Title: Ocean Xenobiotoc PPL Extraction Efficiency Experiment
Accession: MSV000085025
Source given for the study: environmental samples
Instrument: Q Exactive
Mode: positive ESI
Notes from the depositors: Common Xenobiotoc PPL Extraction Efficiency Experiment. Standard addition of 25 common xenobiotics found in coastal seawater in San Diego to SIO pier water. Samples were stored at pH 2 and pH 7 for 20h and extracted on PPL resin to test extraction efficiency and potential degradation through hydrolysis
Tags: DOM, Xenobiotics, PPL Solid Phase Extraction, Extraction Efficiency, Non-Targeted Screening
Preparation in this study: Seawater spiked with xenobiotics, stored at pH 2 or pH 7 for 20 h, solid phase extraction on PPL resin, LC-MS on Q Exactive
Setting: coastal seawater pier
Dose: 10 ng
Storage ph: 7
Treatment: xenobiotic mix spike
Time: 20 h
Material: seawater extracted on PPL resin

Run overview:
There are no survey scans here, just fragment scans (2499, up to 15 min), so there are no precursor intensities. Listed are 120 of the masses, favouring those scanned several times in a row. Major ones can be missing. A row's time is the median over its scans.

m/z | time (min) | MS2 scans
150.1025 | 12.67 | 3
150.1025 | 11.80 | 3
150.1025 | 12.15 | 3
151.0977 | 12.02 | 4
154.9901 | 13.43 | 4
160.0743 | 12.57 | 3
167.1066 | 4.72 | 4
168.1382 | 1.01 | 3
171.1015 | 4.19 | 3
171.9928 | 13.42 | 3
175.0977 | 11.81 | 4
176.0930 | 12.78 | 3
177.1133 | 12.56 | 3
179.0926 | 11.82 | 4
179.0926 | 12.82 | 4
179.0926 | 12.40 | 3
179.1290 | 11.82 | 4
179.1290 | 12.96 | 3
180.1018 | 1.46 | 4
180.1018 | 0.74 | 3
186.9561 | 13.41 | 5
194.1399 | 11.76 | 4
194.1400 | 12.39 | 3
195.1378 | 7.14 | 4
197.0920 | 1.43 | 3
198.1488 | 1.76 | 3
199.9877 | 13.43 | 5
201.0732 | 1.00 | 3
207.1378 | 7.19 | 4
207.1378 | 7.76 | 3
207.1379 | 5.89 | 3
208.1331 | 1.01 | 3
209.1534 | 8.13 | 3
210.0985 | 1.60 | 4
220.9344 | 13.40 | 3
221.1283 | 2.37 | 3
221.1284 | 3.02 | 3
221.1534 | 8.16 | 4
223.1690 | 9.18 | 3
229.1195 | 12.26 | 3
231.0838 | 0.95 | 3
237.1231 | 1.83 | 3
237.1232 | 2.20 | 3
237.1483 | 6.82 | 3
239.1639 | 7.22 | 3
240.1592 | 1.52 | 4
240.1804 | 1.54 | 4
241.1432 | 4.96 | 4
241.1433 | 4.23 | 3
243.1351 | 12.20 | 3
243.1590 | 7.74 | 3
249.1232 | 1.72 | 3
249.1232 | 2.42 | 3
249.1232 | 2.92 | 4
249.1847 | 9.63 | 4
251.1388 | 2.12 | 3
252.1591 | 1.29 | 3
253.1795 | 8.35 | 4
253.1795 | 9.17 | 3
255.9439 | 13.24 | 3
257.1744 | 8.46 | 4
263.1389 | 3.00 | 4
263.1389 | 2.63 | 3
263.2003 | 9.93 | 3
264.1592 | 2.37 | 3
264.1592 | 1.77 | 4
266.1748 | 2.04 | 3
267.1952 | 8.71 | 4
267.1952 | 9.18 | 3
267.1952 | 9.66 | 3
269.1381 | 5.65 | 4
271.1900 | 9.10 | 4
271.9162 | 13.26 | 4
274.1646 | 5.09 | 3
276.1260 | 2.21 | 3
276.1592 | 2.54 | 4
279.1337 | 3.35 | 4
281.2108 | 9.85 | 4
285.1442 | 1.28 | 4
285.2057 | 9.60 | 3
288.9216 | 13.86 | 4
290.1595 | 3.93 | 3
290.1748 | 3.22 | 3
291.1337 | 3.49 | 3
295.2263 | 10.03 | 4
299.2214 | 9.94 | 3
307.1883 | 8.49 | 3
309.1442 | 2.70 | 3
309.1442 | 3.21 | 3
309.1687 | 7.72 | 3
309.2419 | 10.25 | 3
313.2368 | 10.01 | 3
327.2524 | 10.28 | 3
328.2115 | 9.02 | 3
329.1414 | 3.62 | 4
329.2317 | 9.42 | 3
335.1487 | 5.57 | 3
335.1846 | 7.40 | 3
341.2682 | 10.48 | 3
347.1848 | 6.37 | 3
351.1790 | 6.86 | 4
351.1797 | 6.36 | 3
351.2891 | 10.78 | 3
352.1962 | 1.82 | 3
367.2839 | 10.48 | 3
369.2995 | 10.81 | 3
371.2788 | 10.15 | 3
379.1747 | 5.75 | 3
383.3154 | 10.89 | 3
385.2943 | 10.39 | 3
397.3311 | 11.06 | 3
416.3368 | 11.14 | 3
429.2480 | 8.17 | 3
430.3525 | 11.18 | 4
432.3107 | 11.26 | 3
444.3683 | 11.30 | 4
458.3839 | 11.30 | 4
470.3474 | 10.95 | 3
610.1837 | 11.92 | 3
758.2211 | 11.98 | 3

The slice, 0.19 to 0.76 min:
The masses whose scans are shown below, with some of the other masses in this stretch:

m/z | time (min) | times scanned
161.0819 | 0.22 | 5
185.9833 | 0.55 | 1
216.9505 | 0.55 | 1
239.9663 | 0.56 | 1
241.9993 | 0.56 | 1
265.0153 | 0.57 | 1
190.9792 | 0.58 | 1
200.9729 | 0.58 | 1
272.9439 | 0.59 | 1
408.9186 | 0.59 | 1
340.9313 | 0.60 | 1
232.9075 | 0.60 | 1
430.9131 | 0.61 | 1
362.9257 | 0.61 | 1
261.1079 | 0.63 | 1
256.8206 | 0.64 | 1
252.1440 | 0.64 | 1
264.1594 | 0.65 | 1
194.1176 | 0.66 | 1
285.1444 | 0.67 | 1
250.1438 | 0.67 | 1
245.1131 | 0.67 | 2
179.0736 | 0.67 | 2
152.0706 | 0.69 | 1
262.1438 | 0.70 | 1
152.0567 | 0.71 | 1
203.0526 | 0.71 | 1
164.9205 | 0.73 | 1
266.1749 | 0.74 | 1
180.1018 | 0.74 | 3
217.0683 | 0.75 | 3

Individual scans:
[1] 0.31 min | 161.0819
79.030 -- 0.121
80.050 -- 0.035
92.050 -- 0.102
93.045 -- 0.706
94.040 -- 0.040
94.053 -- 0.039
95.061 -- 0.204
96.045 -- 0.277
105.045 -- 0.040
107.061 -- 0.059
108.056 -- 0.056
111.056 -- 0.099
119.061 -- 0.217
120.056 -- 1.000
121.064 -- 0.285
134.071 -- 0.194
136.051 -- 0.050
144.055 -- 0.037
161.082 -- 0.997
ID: Composition C8H9N4+; not identified further.
Annotated peaks:
- m/z 161.082 C8H9N4+ precursor
- m/z 134.071 C7H8N3+
- m/z 121.064 C6H7N3+•
- m/z 120.056 C6H6N3+
- m/z 119.061 C7H7N2+
- m/z 108.056 C5H6N3+
- m/z 107.061 C6H7N2+
- m/z 105.045 C6H5N2+
- m/z 95.061 C5H7N2+
- m/z 94.040 C4H4N3+
- m/z 93.045 C5H5N2+
- m/z 92.050 C6H6N+
- m/z 79.030 C4H3N2+

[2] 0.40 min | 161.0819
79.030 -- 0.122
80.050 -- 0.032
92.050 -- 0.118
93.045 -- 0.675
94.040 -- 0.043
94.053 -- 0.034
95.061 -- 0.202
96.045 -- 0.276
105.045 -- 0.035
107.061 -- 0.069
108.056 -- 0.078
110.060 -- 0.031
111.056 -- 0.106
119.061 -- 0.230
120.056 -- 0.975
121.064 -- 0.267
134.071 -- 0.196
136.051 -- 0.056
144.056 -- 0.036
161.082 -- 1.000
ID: Composition C8H9N4+; not identified further.
Annotated peaks:
- m/z 161.082 C8H9N4+ precursor
- m/z 134.071 C7H8N3+
- m/z 121.064 C6H7N3+•
- m/z 120.056 C6H6N3+
- m/z 119.061 C7H7N2+
- m/z 108.056 C5H6N3+
- m/z 107.061 C6H7N2+
- m/z 95.061 C5H7N2+
- m/z 94.040 C4H4N3+
- m/z 93.045 C5H5N2+
- m/z 92.050 C6H6N+
- m/z 79.030 C4H3N2+

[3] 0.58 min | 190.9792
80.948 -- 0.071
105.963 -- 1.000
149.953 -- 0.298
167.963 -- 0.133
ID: Likely inorganic or metal-containing ion.

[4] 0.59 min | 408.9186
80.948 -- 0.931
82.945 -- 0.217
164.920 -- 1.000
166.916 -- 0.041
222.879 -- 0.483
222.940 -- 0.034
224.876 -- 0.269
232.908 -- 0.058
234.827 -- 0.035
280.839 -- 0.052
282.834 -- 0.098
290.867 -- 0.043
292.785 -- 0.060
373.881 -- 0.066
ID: Likely inorganic or metal-containing ion.

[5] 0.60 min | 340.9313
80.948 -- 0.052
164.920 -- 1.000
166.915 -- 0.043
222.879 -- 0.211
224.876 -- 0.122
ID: Likely inorganic or metal-containing ion.

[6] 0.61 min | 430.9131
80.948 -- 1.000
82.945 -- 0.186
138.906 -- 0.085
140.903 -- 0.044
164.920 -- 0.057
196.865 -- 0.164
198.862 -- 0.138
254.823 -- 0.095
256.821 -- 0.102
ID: Likely salt cluster ion.

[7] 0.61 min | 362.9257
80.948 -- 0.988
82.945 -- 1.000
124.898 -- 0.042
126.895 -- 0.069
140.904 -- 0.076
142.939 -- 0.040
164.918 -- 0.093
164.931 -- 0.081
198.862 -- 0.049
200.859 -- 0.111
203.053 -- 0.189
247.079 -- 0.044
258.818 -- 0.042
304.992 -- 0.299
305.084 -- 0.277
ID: Likely salt cluster ion.

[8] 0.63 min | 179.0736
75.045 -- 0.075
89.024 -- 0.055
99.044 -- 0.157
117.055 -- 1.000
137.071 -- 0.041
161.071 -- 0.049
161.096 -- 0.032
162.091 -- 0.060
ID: Tentative formulas, best first: C7H15O3S+, score 0.67. Top candidate: [M+H]+ of C7H14O3S. If C7H15O3S+: fragments: 117.055 C5H9O3+, 99.044 C5H7O2+, 89.024 C3H5O3+, 75.045 C3H7O2+. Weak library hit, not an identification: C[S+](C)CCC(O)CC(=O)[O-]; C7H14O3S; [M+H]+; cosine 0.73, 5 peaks.

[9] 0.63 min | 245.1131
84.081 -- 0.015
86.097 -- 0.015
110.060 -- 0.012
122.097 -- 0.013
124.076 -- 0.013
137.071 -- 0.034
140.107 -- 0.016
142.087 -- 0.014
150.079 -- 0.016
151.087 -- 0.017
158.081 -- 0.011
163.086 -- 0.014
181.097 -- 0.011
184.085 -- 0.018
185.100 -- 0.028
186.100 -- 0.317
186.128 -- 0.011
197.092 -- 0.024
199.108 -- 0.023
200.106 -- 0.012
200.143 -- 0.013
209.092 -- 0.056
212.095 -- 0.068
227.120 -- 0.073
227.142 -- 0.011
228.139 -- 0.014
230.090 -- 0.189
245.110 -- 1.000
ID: Precursor loses 2 H2O to 209.092. Small ions: 151.087 C8H11N2O+, 140.107 C8H14NO+, 137.071 C7H9N2O+. No confident formula. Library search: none.

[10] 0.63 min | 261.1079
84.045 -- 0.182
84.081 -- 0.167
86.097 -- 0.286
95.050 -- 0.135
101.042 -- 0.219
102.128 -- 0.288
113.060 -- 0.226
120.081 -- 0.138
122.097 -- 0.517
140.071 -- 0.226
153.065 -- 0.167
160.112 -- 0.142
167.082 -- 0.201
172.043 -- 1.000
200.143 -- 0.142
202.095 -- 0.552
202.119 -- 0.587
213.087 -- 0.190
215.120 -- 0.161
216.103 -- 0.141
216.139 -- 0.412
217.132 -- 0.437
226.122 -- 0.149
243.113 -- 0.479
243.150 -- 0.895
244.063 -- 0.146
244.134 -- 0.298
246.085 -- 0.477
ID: Ion formula probably C10H17N2O6+. This spectrum alone may not be enough to confirm it.

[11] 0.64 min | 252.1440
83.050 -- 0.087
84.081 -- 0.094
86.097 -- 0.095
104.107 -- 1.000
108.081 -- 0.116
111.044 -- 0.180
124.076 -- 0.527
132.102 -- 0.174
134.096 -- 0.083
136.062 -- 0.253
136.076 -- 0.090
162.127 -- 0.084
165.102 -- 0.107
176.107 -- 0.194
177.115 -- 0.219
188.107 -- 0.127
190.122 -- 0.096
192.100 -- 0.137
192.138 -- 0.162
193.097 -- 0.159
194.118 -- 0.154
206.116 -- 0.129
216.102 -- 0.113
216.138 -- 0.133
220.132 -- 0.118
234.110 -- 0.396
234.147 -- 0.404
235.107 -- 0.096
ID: C10H22NO6+; most likely C10H22NO6 as [M]+. No structure assigned. A better scan would help confirm this.
Ranked candidates for C10H22NO6 [M]+:
- C[N+](C)(C)CCOC(=O)C(O)C(O)C(O)CO (in silico), p=0.14
- none of these, p=0.86
Annotated peaks:
- m/z 136.076 C8H10NO+
- m/z 134.096 C9H12N+
- m/z 132.102 C6H14NO2+
- m/z 124.076 C7H10NO+
- m/z 111.044 C6H7O2+
- m/z 108.081 C7H10N+
- m/z 104.107 C5H14NO+
- m/z 86.097 C5H12N+
- m/z 84.081 C5H10N+
- m/z 83.050 C5H7O+

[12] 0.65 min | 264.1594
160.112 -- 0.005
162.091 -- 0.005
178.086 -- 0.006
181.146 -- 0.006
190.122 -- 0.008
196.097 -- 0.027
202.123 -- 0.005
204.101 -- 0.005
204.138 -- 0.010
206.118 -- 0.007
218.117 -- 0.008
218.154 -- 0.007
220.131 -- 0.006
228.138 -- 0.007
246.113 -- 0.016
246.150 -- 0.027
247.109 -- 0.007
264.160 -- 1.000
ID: Ion formula probably C15H22NO3+. This ion alone may not settle the call.
Annotated peaks:
- m/z 264.160 C15H22NO3+ precursor
- m/z 246.150 C15H20NO2+
- m/z 228.138 C15H18NO+
- m/z 218.154 C14H20NO+
- m/z 218.117 C13H16NO2+
- m/z 206.118 C12H16NO2+
- m/z 204.101 C12H14NO2+
- m/z 202.123 C13H16NO+
- m/z 196.097 C10H14NO3+
- m/z 190.122 C12H16NO+
- m/z 162.091 C10H12NO+
- m/z 160.112 C11H14N+

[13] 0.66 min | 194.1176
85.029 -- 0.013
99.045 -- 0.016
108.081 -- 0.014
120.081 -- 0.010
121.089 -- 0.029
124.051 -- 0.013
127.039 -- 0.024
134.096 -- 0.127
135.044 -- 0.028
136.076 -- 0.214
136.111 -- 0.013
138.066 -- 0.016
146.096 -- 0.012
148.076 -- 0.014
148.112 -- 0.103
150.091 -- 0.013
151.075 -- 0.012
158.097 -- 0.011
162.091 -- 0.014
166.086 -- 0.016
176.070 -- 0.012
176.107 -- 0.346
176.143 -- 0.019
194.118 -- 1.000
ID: Composition C11H16NO2+; not identified further.
Annotated peaks:
- m/z 194.118 C11H16NO2+ precursor
- m/z 176.107 C11H14NO+
- m/z 166.086 C9H12NO2+
- m/z 162.091 C10H12NO+
- m/z 148.112 C10H14N+
- m/z 136.076 C8H10NO+
- m/z 135.044 C8H7O2+
- m/z 134.096 C9H12N+
- m/z 108.081 C7H10N+
- m/z 99.045 C5H7O2+

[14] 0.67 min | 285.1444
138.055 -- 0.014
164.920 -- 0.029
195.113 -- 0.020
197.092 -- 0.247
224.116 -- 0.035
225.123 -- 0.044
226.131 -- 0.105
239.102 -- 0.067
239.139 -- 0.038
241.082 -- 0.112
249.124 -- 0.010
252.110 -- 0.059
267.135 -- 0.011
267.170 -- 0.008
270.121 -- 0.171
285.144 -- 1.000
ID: Palythene, C13H20N2O5, [M+H]+, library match (level 2). SMILES CC=CNC1=C(OC)C(=NCC(=O)O)CC(O)(CO)C1 Could also be CCC=NC1=C(OC)C(=NCC(=O)O)CC(O)(CO)C1.
Annotated peaks:
- m/z 285.144 C13H21N2O5+ precursor
- m/z 270.121 C12H18N2O5+•
- m/z 267.135 C13H19N2O4+
- m/z 241.082 C10H13N2O5+
- m/z 239.102 C11H15N2O4+
- m/z 226.131 C11H18N2O3+•
- m/z 224.116 C11H16N2O3+•
- m/z 197.092 C9H13N2O3+
- m/z 195.113 C10H15N2O2+
- m/z 138.055 C7H8NO2+

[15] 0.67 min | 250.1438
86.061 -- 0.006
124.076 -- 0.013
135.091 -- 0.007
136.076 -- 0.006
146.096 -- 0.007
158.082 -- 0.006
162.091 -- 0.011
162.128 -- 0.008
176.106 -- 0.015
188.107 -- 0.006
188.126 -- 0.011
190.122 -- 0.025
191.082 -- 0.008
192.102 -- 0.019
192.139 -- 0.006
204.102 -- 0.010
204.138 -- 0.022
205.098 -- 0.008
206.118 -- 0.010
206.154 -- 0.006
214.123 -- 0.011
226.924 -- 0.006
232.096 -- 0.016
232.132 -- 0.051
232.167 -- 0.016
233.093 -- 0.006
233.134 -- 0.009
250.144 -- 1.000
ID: Ion formula probably C14H20NO3+.
Annotated peaks:
- m/z 250.144 C14H20NO3+ precursor
- m/z 214.123 C14H16NO+
- m/z 206.154 C13H20NO+
- m/z 206.118 C12H16NO2+
- m/z 204.138 C13H18NO+
- m/z 204.102 C12H14NO2+
- m/z 192.139 C12H18NO+
- m/z 192.102 C11H14NO2+
- m/z 190.122 C12H16NO+
- m/z 188.107 C12H14NO+
- m/z 176.106 C11H14NO+
- m/z 162.128 C11H16N+
- m/z 162.091 C10H12NO+
- m/z 158.082 C7H12NO3+
- m/z 146.096 C10H12N+
- m/z 136.076 C8H10NO+
- m/z 124.076 C7H10NO+
- m/z 86.061 C4H8NO+

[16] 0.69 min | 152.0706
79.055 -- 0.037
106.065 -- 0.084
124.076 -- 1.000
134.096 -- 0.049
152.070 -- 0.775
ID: Composition C8H10NO2+; not identified further. Class: Pyridines and derivatives.
Annotated peaks:
- m/z 152.070 C8H10NO2+ precursor
- m/z 124.076 C7H10NO+
- m/z 106.065 C7H8N+

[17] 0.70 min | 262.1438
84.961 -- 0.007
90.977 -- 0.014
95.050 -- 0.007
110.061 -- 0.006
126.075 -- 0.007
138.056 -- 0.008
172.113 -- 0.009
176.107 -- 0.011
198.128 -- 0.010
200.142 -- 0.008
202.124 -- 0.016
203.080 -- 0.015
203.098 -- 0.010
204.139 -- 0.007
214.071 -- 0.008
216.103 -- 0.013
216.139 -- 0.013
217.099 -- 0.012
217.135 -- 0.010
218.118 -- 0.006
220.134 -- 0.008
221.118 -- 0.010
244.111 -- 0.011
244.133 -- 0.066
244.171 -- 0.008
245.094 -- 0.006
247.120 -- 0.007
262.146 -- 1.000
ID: Composition C15H20NO3+; not identified further.

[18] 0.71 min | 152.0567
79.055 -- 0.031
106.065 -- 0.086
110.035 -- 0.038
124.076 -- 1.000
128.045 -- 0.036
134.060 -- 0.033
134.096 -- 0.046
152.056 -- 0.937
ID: Composition C5H6N5O+; not identified further.

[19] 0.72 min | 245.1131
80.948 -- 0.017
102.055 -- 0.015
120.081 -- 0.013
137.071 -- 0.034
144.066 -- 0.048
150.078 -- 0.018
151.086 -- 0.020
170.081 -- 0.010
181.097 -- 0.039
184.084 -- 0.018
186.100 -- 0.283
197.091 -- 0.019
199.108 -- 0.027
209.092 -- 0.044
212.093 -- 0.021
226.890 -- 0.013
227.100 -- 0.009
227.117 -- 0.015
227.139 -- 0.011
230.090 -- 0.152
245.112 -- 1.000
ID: Precursor loses 2 H2O to 209.092, CH2O2 + H2O to 181.097. Small ions: 151.086 C8H11N2O+, 144.066 C6H10NO3+, 137.071 C7H9N2O+, 102.055 C4H8NO2+. No confident formula. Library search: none.

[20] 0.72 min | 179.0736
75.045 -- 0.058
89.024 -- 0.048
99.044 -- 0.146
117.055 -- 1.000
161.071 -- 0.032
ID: Tentative formulas, best first: C7H15O3S+, score 0.86. Top candidate: [M+H]+ of C7H14O3S. If C7H15O3S+: assigned ions: 117.055 C5H9O3+, 99.044 C5H7O2+, 89.024 C3H5O3+, 75.045 C3H7O2+. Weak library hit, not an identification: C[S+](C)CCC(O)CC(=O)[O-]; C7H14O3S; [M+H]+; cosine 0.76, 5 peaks.

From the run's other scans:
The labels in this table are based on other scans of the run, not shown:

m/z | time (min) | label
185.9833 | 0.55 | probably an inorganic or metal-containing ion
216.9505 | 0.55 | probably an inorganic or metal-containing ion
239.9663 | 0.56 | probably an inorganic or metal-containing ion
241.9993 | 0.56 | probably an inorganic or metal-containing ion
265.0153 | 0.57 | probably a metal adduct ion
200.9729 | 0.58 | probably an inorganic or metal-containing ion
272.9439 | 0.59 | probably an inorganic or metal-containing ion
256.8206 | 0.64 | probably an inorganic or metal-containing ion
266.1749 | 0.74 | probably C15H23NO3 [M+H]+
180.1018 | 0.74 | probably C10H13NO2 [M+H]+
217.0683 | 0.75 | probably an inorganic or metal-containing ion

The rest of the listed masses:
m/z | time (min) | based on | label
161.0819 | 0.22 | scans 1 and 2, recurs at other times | C8H9N4+ (perhaps background, or a peak's tail)
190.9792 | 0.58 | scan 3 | probably an inorganic or metal-containing ion
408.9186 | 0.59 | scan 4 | probably an inorganic or metal-containing ion
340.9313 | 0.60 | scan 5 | probably an inorganic or metal-containing ion
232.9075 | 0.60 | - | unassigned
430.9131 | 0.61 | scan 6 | probably a salt cluster ion
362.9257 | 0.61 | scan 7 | probably a salt cluster ion
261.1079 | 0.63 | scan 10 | tentatively C10H17N2O6+
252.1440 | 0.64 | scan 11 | probably C10H22NO6 [M]+
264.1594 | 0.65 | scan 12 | tentatively C15H22NO3+
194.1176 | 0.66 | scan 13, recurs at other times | C11H16NO2+ (perhaps background, or a peak's tail)
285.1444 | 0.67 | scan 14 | putatively Palythene or an isomer, C13H20N2O5 [M+H]+
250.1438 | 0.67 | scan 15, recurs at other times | tentatively C14H20NO3+ (perhaps background, or a peak's tail)
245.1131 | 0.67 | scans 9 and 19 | unassigned
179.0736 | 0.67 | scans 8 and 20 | unassigned
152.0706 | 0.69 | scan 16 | C8H10NO2+
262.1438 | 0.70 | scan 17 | probably C15H20NO3+
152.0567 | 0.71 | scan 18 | probably C5H6N5O+
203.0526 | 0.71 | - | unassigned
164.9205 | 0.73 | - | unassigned